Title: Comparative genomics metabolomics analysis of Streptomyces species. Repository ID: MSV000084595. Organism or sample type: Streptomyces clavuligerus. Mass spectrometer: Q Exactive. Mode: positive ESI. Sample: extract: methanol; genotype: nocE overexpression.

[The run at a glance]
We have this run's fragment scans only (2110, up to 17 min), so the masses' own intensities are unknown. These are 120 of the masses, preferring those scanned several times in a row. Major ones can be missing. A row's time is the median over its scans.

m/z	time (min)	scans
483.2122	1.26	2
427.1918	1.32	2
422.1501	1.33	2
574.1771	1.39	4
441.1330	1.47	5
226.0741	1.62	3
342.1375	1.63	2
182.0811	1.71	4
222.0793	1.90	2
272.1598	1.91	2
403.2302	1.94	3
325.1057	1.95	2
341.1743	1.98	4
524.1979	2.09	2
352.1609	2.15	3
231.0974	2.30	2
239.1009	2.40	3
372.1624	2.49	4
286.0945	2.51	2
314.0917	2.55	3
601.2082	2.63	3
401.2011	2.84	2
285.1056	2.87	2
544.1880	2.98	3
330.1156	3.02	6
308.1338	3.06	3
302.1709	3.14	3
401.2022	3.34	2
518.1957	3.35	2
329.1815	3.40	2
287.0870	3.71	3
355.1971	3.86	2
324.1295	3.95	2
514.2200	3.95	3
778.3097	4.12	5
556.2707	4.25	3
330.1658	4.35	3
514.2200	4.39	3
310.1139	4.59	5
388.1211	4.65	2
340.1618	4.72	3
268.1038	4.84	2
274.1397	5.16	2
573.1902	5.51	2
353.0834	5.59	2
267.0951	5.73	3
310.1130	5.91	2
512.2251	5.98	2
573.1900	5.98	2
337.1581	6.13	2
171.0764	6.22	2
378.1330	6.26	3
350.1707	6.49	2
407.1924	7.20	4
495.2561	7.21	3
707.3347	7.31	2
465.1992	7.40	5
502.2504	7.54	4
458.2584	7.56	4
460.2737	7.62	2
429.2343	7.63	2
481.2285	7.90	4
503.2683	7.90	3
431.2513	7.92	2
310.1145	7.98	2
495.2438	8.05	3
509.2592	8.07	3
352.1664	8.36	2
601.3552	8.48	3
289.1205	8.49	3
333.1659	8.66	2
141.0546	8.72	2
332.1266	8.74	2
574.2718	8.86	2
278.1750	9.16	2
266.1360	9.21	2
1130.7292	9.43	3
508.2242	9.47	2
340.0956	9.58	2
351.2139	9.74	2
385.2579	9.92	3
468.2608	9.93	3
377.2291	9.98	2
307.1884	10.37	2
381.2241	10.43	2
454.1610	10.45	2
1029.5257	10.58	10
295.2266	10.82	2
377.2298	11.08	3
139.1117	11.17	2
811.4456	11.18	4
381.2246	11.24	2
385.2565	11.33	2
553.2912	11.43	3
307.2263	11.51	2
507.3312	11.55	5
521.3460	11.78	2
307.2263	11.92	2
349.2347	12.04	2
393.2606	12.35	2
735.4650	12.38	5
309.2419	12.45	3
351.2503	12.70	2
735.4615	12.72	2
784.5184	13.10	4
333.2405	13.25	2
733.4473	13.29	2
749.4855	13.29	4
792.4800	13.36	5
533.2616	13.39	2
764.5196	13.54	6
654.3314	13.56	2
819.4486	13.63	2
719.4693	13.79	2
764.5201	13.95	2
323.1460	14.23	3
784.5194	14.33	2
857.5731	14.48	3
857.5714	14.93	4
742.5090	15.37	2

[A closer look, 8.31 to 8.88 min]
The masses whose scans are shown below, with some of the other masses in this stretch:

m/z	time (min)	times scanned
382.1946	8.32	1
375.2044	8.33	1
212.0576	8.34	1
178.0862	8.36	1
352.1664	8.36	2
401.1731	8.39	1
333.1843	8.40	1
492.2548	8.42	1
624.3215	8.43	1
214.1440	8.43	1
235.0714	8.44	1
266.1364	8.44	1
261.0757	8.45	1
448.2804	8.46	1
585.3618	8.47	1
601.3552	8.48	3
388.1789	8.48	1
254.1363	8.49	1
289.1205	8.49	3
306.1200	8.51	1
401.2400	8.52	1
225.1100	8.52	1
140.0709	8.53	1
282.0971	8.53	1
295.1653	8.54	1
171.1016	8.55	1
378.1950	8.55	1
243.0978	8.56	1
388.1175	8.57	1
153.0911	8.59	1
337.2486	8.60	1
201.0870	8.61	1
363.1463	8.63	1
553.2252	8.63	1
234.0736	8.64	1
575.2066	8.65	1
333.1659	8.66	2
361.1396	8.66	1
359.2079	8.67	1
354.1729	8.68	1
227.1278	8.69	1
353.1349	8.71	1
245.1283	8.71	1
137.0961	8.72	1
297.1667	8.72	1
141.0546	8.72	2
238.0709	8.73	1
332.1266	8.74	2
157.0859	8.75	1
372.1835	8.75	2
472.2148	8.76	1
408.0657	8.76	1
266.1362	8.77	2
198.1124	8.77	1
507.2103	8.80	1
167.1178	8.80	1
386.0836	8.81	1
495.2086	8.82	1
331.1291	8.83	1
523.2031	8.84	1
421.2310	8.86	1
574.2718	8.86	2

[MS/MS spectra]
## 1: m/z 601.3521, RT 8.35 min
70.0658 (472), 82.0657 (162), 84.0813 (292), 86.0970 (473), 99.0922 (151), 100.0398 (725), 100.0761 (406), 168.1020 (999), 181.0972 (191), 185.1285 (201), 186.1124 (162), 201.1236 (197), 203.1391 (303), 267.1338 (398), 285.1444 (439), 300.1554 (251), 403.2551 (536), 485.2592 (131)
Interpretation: Ion C27H49N6O9+, likely [M+H]+ of C27H48N6O9; structure open. Estimated probability 0.94.
Ranked candidates for C27H48N6O9 [M+H]+:
deferrioxamine E, O=C1CCC(O)=NCCCCCN(O)C(=O)CCC(O)=NCCCCCN(O)C(=O)CCC(O)=NCCCCCN1O, p=0.13
something else, p=0.87
Assigned peaks:
403.2551: C18H35N4O6+
300.1554: C13H22N3O5+
285.1444: C13H21N2O5+
267.1338: C13H19N2O4+
203.1391: C9H19N2O3+
201.1236: C9H17N2O3+
186.1124: C9H16NO3+
185.1285: C9H17N2O2+
181.0972: C9H13N2O2+
168.1020: C9H14NO2+
100.0761: C5H10NO+
100.0398: C4H6NO2+
99.0922: C5H11N2+
86.0970: C5H12N+
84.0813: C5H10N+
82.0657: C5H8N+
70.0658: C4H8N+

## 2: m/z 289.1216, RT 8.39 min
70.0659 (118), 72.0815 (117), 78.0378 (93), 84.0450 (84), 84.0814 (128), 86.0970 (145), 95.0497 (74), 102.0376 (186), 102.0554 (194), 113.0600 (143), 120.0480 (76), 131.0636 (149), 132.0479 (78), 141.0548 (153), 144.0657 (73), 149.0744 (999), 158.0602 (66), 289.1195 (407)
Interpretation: Formula C12H20N2O4S ([M+H]+), rings plus double bonds: 4. No structure assigned.
Assigned peaks:
289.1195: C12H21N2O4S+ precursor
158.0602: C10H8NO+
149.0744: C5H13N2OS+
144.0657: C6H10NO3+
141.0548: C7H9O3+
132.0479: C5H10NOS+
131.0636: C5H11N2S+
120.0480: C4H10NOS+
113.0600: C6H9O2+
102.0554: C4H8NO2+
102.0376: C4H8NS+
95.0497: C6H7O+
86.0970: C5H12N+
84.0814: C5H10N+
84.0450: C4H6NO+
78.0378: C2H8NS+
72.0815: C4H10N+
70.0659: C4H8N+

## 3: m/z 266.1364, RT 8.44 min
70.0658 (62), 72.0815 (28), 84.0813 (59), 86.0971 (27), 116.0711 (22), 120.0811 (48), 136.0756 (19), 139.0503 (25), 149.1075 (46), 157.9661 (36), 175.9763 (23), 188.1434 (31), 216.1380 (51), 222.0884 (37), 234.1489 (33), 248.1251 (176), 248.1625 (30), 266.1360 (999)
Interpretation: Small ions: 149.1075 C9H13N2+, 116.0711 C5H10NO2+, 86.0971 C5H12N+, 84.0813 C5H10N+, 72.0815 C4H10N+, 70.0658 C4H8N+.

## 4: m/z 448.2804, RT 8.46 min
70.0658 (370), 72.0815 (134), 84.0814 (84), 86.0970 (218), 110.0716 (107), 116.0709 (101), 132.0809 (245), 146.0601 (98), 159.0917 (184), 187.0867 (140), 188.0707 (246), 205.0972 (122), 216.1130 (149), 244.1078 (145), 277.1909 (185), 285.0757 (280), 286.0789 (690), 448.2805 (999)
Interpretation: Small ions: 159.0917 C10H11N2+, 132.0809 C9H10N+, 116.0709 C5H10NO2+, 110.0716 C5H8N3+, 86.0970 C5H12N+, 84.0814 C5H10N+, 72.0815 C4H10N+, 70.0658 C4H8N+.

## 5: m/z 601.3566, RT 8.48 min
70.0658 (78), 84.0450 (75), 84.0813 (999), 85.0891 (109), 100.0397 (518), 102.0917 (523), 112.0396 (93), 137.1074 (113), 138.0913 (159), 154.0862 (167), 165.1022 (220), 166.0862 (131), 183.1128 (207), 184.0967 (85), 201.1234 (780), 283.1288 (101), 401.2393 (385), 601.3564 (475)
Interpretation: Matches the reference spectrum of deferrioxamine E. Formula C27H48N6O9, ion [M+H]+, structure O=C1CCC(=O)N(O)CCCCCNC(=O)CCC(=O)N(O)CCCCCNC(=O)CCC(=O)N(O)CCCCCN1. Belongs to Macrolactams.
Assigned peaks:
601.3564: C27H49N6O9+ precursor
401.2393: C18H33N4O6+
283.1288: C13H19N2O5+
201.1234: C9H17N2O3+
184.0967: C9H14NO3+
183.1128: C9H15N2O2+
166.0862: C9H12NO2+
165.1022: C9H13N2O+
154.0862: C8H12NO2+
138.0913: C8H12NO+
137.1074: C8H13N2+
112.0396: C5H6NO2+
102.0917: C5H12NO+
100.0397: C4H6NO2+
84.0813: C5H10N+
84.0450: C4H6NO+
70.0658: C4H8N+

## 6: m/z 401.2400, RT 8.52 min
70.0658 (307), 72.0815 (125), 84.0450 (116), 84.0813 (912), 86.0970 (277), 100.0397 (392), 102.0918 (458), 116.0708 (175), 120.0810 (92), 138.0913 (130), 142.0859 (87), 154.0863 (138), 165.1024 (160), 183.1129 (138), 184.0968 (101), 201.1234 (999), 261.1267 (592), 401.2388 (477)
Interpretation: [M+H]+ of C18H32N4O6. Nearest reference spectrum Bisucaberin, O=C1CCC(=O)N(O)CCCCCNC(=O)CCC(=O)N(O)CCCCCN1; the fit is partial, so an isomer is as likely. Compound class: Phenylpropanoids and polyketides > Macrolactams.
Assigned peaks:
401.2388: C18H33N4O6+ precursor
201.1234: C9H17N2O3+
184.0968: C9H14NO3+
183.1129: C9H15N2O2+
165.1024: C9H13N2O+
154.0863: C8H12NO2+
142.0859: C7H12NO2+
138.0913: C8H12NO+
120.0810: C8H10N+
102.0918: C5H12NO+
100.0397: C4H6NO2+
86.0970: C5H12N+
84.0813: C5H10N+
84.0450: C4H6NO+
72.0815: C4H10N+
70.0658: C4H8N+

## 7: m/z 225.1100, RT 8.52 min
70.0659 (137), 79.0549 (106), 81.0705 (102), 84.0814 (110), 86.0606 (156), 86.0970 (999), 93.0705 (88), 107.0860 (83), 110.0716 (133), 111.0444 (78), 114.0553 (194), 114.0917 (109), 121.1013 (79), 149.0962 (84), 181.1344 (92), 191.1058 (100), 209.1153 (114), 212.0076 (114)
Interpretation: Small ions: 114.0917 C6H12NO+, 110.0716 C5H8N3+, 86.0970 C5H12N+, 86.0606 C4H8NO+, 84.0814 C5H10N+, 81.0705 C6H9+.

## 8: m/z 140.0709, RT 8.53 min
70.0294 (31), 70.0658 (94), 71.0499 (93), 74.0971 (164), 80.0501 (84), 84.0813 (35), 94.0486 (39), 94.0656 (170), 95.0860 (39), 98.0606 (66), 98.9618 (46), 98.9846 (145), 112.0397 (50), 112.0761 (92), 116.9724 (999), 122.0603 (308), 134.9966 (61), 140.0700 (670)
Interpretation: Composition C7H10NO2+; not identified further. Much of the strong signal is not assigned to this ion.

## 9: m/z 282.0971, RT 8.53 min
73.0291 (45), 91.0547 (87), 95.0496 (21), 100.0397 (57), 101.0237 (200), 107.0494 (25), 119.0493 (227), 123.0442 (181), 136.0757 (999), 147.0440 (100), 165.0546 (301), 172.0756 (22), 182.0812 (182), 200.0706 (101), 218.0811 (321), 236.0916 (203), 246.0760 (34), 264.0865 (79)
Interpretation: [M+H]+ of C13H15NO6, probably O=C(O)CCC(=O)NC(Cc1ccc(O)cc1)C(=O)O. Estimated probability 0.74. Class: Carboxylic acids and derivatives.
Ranked candidates for C13H15NO6 [M+H]+:
O=C(O)CCC(=O)NC(Cc1ccc(O)cc1)C(=O)O, p=0.74
something else, p=0.26
Assigned peaks:
264.0865: C13H14NO5+
236.0916: C12H14NO4+
218.0811: C12H12NO3+
200.0706: C12H10NO2+
182.0812: C9H12NO3+
165.0546: C9H9O3+
147.0440: C9H7O2+
136.0757: C8H10NO+ tyrosine immonium
123.0442: C7H7O2+
119.0493: C8H7O+
101.0237: C4H5O3+
100.0397: C4H6NO2+
91.0547: C7H7+ benzyl/tropylium
73.0291: C3H5O2+

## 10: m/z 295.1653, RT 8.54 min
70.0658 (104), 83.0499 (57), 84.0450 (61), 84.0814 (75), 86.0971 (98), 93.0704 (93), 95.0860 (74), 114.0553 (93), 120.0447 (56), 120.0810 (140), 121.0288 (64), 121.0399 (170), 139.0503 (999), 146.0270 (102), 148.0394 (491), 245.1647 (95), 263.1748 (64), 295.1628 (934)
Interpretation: Formula candidates: C15H23N2O4+, score 0.56. The first would be C15H22N2O4 as [M+H]+. Under C15H23N2O4+: assigned ions: 148.0394 C8H6NO2+, 139.0503 C6H7N2O2+, 121.0399 C6H5N2O+, 121.0288 C7H5O2+, 120.0810 C8H10N+, 120.0447 C7H6NO+, 114.0553 C5H8NO2+, 95.0860 C7H11+, 93.0704 C7H9+, 86.0971 C5H12N+, 84.0814 C5H10N+, 84.0450 C4H6NO+, 83.0499 C5H7O+, 70.0658 C4H8N+.

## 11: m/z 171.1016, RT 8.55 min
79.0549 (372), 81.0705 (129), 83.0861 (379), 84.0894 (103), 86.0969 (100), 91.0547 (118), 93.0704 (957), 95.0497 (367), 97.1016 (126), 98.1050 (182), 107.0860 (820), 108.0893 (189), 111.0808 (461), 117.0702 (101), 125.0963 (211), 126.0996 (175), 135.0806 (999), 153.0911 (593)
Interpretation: Losses from the precursor: H2O to 153.0911, 2 H2O to 135.0806, C2H4O2 to 111.0808, CH2O2 + H2O to 107.0860. Small ions: 125.0963 C8H13O+, 111.0808 C7H11O+, 107.0860 C8H11+, 97.1016 C7H13+, 95.0497 C6H7O+, 93.0704 C7H9+, 83.0861 C6H11+, 81.0705 C6H9+, 79.0549 C6H7+.

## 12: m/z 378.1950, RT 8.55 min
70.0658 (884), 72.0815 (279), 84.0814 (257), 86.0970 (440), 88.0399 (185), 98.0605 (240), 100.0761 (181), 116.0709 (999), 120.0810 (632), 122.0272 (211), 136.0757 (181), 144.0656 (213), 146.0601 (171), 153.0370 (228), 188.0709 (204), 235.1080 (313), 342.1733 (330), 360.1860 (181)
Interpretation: Losses from the precursor: H2O to 360.1860. Small ions: 144.0656 C6H10NO3+, 136.0757 C8H10NO+, 120.0810 C8H10N+, 116.0709 C5H10NO2+, 100.0761 C5H10NO+, 98.0605 C5H8NO+, 88.0399 C3H6NO2+, 86.0970 C5H12N+, 84.0814 C5H10N+, 72.0815 C4H10N+.

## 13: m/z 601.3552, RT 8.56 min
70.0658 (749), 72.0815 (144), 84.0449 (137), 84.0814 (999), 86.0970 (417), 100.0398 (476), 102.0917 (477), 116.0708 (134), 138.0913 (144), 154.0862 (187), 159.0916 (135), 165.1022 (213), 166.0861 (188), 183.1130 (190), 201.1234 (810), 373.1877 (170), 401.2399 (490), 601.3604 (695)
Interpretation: C27H48N6O9, seen as [M+H]+; assigned to deferrioxamine E, O=C1CCC(O)=NCCCCCN(O)C(=O)CCC(O)=NCCCCCN(O)C(=O)CCC(O)=NCCCCCN1O. Estimated probability 0.92. Class: Macrolactams.
Ranked candidates for C27H48N6O9 [M+H]+:
deferrioxamine E, O=C1CCC(O)=NCCCCCN(O)C(=O)CCC(O)=NCCCCCN(O)C(=O)CCC(O)=NCCCCCN1O, p=0.92
something else, p=0.08
Assigned peaks:
601.3604: C27H49N6O9+ precursor
401.2399: C18H33N4O6+
373.1877: C18H29O8+
201.1234: C9H17N2O3+
183.1130: C9H15N2O2+
166.0861: C9H12NO2+
165.1022: C9H13N2O+
159.0916: C10H11N2+
154.0862: C8H12NO2+
138.0913: C8H12NO+
116.0708: C5H10NO2+
102.0917: C5H12NO+
100.0398: C4H6NO2+
86.0970: C5H12N+
84.0814: C5H10N+
84.0449: C4H6NO+
72.0815: C4H10N+
70.0658: C4H8N+

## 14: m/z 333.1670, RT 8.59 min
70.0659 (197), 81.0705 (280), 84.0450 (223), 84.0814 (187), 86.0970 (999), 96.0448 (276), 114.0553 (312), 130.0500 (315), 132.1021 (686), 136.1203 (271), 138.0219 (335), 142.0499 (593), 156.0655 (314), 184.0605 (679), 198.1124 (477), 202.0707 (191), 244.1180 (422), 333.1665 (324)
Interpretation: Ion C14H25N2O7+, likely [M+H]+ of C14H24N2O7; structure open. Estimated probability 0.97. Class: Carboxylic acids and derivatives.
Assigned peaks:
333.1665: C14H25N2O7+ precursor
244.1180: C11H18NO5+
202.0707: C8H12NO5+
198.1124: C10H16NO3+
184.0605: C8H10NO4+
156.0655: C7H10NO3+
142.0499: C6H8NO3+
132.1021: C6H14NO2+
130.0500: C5H8NO3+
114.0553: C5H8NO2+
96.0448: C5H6NO+
86.0970: C5H12N+
84.0814: C5H10N+
84.0450: C4H6NO+
81.0705: C6H9+
70.0659: C4H8N+

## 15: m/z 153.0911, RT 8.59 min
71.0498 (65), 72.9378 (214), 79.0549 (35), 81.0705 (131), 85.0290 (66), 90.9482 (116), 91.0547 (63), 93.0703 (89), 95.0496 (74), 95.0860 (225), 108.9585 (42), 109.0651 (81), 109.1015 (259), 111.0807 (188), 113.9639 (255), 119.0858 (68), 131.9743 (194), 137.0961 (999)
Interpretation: Composition C9H13O2+; not identified further.

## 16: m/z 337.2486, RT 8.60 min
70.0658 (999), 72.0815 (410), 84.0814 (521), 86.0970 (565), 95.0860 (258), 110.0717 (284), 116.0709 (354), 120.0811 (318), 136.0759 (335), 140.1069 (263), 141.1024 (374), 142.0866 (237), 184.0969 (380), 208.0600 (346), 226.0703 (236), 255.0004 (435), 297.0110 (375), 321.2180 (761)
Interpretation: Best ion formula, uncertain: C19H33N2O3+. Estimated probability 0.57.
Assigned peaks:
321.2180: C18H29N2O3+
184.0969: C9H14NO3+
142.0866: C7H12NO2+
141.1024: C7H13N2O+
140.1069: C8H14NO+
136.0759: C8H10NO+
120.0811: C8H10N+
116.0709: C5H10NO2+
95.0860: C7H11+
86.0970: C5H12N+
84.0814: C5H10N+
72.0815: C4H10N+
70.0658: C4H8N+

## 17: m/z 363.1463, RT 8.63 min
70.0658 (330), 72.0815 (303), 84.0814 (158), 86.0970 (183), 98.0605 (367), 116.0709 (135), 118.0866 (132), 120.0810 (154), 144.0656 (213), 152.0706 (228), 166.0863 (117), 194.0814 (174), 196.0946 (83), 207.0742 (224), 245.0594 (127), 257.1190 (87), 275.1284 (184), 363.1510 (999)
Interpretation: Small ions: 152.0706 C8H10NO2+, 144.0656 C6H10NO3+, 120.0810 C8H10N+, 118.0866 C5H12NO2+, 116.0709 C5H10NO2+, 98.0605 C5H8NO+, 86.0970 C5H12N+, 84.0814 C5H10N+.

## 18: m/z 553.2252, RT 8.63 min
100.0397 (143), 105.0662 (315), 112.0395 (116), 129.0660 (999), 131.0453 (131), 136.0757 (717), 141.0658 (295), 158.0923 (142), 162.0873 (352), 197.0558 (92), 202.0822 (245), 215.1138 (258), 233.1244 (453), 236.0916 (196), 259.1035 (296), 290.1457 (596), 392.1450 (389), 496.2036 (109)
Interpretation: Ion C23H33N6O10+, likely [M+H]+ of C23H32N6O10; structure open. Estimated probability 0.97. Class: Peptidomimetics.
Assigned peaks:
496.2036: C21H30N5O9+
290.1457: C10H20N5O5+
236.0916: C12H14NO4+
233.1244: C8H17N4O4+
215.1138: C8H15N4O3+
202.0822: C7H12N3O4+
197.0558: C8H9N2O4+
162.0873: C5H12N3O3+
158.0923: C6H12N3O2+
141.0658: C6H9N2O2+
136.0757: C8H10NO+
131.0453: C4H7N2O3+
129.0660: C5H9N2O2+
112.0395: C5H6NO2+
105.0662: C3H9N2O2+
100.0397: C4H6NO2+

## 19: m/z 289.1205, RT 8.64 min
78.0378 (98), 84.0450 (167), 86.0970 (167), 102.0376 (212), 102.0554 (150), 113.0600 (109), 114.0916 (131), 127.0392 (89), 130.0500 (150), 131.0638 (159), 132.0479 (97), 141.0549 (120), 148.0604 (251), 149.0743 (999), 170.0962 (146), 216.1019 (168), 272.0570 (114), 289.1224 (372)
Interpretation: Small ions: 141.0549 C7H9O3+, 130.0500 C5H8NO3+, 127.0392 C6H7O3+, 114.0916 C6H12NO+, 113.0600 C6H9O2+, 102.0554 C4H8NO2+, 86.0970 C5H12N+, 84.0450 C4H6NO+.

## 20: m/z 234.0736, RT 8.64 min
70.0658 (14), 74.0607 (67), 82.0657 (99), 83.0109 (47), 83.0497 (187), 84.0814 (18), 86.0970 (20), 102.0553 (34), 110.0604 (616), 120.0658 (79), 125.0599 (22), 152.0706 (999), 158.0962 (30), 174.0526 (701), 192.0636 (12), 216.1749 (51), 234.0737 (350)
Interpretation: Ion C10H13NNaO4+, likely [M+Na]+ of C10H13NO4; structure open. Estimated probability 0.98.
Assigned peaks:
234.0737: C10H13NNaO4+ precursor
174.0526: C8H9NNaO2+
152.0706: C8H10NO2+
120.0658: C4H10NO3+
110.0604: C6H8NO+
83.0497: C5H7O+
83.0109: C2H4NaO2+
82.0657: C5H8N+
74.0607: C3H8NO+

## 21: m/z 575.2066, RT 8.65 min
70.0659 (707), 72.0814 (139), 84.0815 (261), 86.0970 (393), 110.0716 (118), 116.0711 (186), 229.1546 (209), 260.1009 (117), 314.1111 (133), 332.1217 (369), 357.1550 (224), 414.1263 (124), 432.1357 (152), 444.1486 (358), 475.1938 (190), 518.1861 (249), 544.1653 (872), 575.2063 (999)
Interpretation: Comes out with scan 18, and the two masses fit one molecule, C23H32N6O10, as [M+H]+ there and [M+Na]+ here. That would make the ion C23H32N6NaO10+.
Assigned peaks:
575.2063: C23H32N6NaO10+ precursor
544.1653: C22H27N5NaO10+
518.1861: C21H29N5NaO9+
432.1357: C13H23N5NaO10+
414.1263: C15H20N5O9+
260.1009: C11H15N3NaO3+
229.1546: C11H21N2O3+
116.0711: C5H10NO2+
110.0716: C5H8N3+
86.0970: C5H12N+
84.0815: C5H10N+
72.0814: C4H10N+
70.0659: C4H8N+

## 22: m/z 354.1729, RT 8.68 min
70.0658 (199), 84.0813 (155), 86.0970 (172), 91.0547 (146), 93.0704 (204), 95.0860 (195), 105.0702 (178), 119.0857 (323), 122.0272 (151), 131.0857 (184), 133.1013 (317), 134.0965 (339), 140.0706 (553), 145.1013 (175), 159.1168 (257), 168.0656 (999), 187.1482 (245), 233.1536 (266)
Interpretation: Ion C18H28NO4S+, likely [M+H]+ of C18H27NO4S; structure open. Estimated probability 0.93.
Assigned peaks:
233.1536: C15H21O2+
187.1482: C14H19+
168.0656: C8H10NO3+
159.1168: C12H15+
145.1013: C11H13+
140.0706: C7H10NO2+
134.0965: C9H12N+
133.1013: C10H13+
131.0857: C10H11+
122.0272: C3H8NO2S+
119.0857: C9H11+
105.0702: C8H9+
95.0860: C7H11+
93.0704: C7H9+
91.0547: C7H7+
86.0970: C5H12N+
84.0813: C5H10N+
70.0658: C4H8N+

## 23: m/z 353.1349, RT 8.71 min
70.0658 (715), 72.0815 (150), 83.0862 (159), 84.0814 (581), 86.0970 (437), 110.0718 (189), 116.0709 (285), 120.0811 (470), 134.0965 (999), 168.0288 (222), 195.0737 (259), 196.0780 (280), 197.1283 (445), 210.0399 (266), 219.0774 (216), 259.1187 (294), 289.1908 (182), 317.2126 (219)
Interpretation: Small ions: 134.0965 C9H12N+, 120.0811 C8H10N+, 116.0709 C5H10NO2+, 110.0718 C5H8N3+, 86.0970 C5H12N+, 84.0814 C5H10N+, 83.0862 C6H11+, 70.0658 C4H8N+. Formula candidates: C16H21N2O7+, score 0.24.

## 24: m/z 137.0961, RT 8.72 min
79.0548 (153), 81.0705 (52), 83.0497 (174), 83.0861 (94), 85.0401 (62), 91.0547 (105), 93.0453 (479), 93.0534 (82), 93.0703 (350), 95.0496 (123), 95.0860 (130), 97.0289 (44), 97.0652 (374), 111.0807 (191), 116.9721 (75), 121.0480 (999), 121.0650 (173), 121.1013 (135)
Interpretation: Composition C9H13O+; not identified further. Estimated probability 0.99.
Assigned peaks:
121.0650: C8H9O+
111.0807: C7H11O+
97.0652: C6H9O+
95.0860: C7H11+
95.0496: C6H7O+
93.0703: C7H9+
91.0547: C7H7+
83.0861: C6H11+
83.0497: C5H7O+
81.0705: C6H9+
79.0548: C6H7+

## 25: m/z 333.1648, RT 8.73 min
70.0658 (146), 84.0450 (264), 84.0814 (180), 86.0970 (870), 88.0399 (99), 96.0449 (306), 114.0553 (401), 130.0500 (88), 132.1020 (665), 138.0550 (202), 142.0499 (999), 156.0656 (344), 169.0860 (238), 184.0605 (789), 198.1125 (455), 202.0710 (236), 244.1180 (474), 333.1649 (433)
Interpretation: Ion C14H25N2O7+, likely [M+H]+ of C14H24N2O7; structure open. Estimated probability 0.95. Class: Carboxylic acids and derivatives.
Assigned peaks:
333.1649: C14H25N2O7+ precursor
244.1180: C11H18NO5+
202.0710: C8H12NO5+
198.1125: C10H16NO3+
184.0605: C8H10NO4+
169.0860: C9H13O3+
156.0656: C7H10NO3+
142.0499: C6H8NO3+
138.0550: C7H8NO2+
132.1020: C6H14NO2+
130.0500: C5H8NO3+
114.0553: C5H8NO2+
96.0449: C5H6NO+
88.0399: C3H6NO2+
86.0970: C5H12N+
84.0814: C5H10N+
84.0450: C4H6NO+
70.0658: C4H8N+

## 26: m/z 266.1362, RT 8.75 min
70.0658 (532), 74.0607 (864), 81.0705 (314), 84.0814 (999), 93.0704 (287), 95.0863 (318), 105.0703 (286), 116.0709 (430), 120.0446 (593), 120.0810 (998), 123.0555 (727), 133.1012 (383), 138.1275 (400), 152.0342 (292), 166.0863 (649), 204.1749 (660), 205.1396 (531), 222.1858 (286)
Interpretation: Best ion formula, uncertain: C12H21NNaO4+. A better scan would help confirm this. Estimated probability 0.78.
Assigned peaks:
166.0863: C9H12NO2+
138.1275: C9H16N+
133.1012: C10H13+
120.0810: C8H10N+
120.0446: C7H6NO+
116.0709: C5H10NO2+
105.0703: C8H9+
95.0863: C7H11+
93.0704: C7H9+
84.0814: C5H10N+
81.0705: C6H9+
74.0607: C3H8NO+
70.0658: C4H8N+

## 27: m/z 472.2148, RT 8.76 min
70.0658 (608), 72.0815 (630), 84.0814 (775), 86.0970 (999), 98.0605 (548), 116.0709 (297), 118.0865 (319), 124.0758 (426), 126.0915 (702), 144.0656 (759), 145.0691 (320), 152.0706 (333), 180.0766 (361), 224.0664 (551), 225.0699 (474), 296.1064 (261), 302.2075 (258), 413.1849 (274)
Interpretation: Best ion formula, uncertain: C18H30N7O8+. The call may need more than this one scan. Estimated probability 0.55.
Assigned peaks:
302.2075: C14H28N3O4+
224.0664: C9H10N3O4+
180.0766: C8H10N3O2+
152.0706: C8H10NO2+
144.0656: C6H10NO3+
126.0915: C7H12NO+
124.0758: C7H10NO+
118.0865: C5H12NO2+
116.0709: C5H10NO2+
98.0605: C5H8NO+
86.0970: C5H12N+
84.0814: C5H10N+
72.0815: C4H10N+
70.0658: C4H8N+

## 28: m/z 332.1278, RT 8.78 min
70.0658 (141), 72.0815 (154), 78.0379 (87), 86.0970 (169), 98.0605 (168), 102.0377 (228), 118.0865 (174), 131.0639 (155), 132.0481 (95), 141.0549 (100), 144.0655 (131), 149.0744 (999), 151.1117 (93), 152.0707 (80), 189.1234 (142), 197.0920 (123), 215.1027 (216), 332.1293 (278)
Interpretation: Best ion formula, uncertain: C21H18NO3+. A better scan would help confirm this. Much of the strong signal is not assigned to this ion.

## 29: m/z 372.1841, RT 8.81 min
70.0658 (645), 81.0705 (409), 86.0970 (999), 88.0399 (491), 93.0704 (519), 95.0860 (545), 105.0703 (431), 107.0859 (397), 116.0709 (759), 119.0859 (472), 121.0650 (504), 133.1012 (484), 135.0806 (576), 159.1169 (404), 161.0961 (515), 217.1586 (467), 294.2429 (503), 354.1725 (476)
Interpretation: Best ion formula, uncertain: C18H30NO5S+. Another ion of the same compound would help confirm this. Estimated probability 0.77.
Assigned peaks:
217.1586: C15H21O+
161.0961: C11H13O+
159.1169: C12H15+
135.0806: C9H11O+
133.1012: C10H13+
121.0650: C8H9O+
119.0859: C9H11+
116.0709: C5H10NO2+
107.0859: C8H11+
105.0703: C8H9+
95.0860: C7H11+
93.0704: C7H9+
88.0399: C3H6NO2+
86.0970: C5H12N+
81.0705: C6H9+
70.0658: C4H8N+

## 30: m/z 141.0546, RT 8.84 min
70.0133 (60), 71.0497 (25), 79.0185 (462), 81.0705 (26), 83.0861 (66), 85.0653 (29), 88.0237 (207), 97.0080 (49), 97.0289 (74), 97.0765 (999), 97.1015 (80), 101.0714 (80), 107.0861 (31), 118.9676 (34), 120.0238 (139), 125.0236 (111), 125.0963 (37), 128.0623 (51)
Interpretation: Best ion formula, uncertain: C7H9O3+. Much of the strong signal is not assigned to this ion.

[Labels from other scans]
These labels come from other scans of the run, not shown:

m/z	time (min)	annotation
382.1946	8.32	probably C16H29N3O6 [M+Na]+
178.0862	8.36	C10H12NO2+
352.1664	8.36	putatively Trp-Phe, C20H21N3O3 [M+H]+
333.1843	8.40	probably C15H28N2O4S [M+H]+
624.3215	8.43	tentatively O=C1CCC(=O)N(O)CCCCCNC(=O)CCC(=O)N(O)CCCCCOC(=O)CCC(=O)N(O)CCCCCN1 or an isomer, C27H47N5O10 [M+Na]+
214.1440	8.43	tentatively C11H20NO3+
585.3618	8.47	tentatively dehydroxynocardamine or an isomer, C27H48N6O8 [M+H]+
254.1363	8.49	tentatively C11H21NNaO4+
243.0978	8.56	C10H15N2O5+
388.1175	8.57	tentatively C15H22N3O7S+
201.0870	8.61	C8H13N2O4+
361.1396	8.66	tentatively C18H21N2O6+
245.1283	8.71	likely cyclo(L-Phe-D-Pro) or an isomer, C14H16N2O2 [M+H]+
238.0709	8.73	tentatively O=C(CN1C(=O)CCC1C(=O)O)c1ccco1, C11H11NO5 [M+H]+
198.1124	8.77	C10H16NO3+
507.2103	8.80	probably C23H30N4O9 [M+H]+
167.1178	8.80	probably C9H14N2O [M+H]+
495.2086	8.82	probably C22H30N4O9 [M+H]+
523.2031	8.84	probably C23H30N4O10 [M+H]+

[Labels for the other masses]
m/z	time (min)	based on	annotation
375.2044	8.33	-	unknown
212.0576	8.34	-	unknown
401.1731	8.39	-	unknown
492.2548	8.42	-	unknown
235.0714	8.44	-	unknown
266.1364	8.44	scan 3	unknown
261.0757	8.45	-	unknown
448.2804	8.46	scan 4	unknown
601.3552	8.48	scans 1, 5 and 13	putatively deferrioxamine E, C27H48N6O9 [M+H]+
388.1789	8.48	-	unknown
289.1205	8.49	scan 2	probably C12H20N2O4S [M+H]+
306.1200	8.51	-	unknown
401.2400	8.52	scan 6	tentatively Bisucaberin or an isomer, C18H32N4O6 [M+H]+
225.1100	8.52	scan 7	unknown
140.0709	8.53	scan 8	probably C7H10NO2+ (the spectrum may be mixed)
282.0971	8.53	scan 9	likely O=C(O)CCC(=O)NC(Cc1ccc(O)cc1)C(=O)O, C13H15NO6 [M+H]+
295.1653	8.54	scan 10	unknown
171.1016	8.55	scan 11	unknown
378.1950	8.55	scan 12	unknown
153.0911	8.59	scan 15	probably C9H13O2+
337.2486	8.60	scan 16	tentatively C19H33N2O3+
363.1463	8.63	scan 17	unknown
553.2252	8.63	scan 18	probably C23H32N6O10 [M+H]+
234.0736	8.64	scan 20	probably C10H13NO4 [M+Na]+
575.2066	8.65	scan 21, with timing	probably [M+Na]+ of the molecule that gives 553.2252 (C23H32N6O10)
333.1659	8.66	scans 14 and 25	probably C14H24N2O7 [M+H]+
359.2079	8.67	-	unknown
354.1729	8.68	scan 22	probably C18H27NO4S [M+H]+
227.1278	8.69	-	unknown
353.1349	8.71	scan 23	unknown
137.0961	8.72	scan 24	C9H13O+
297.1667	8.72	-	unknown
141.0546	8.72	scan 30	tentatively C7H9O3+ (the spectrum may be mixed)
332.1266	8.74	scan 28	tentatively C21H18NO3+ (the spectrum may be mixed)
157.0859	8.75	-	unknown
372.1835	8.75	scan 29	tentatively C18H30NO5S+
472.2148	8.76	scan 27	tentatively C18H30N7O8+
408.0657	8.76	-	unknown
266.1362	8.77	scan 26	tentatively C12H21NNaO4+
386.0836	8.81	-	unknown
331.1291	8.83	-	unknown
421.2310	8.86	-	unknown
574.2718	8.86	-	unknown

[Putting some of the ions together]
- At 8.63 min, 2 masses probably come from one molecule, C23H32N6O10: 553.2252 [M+H]+ and 575.2066 [M+Na]+.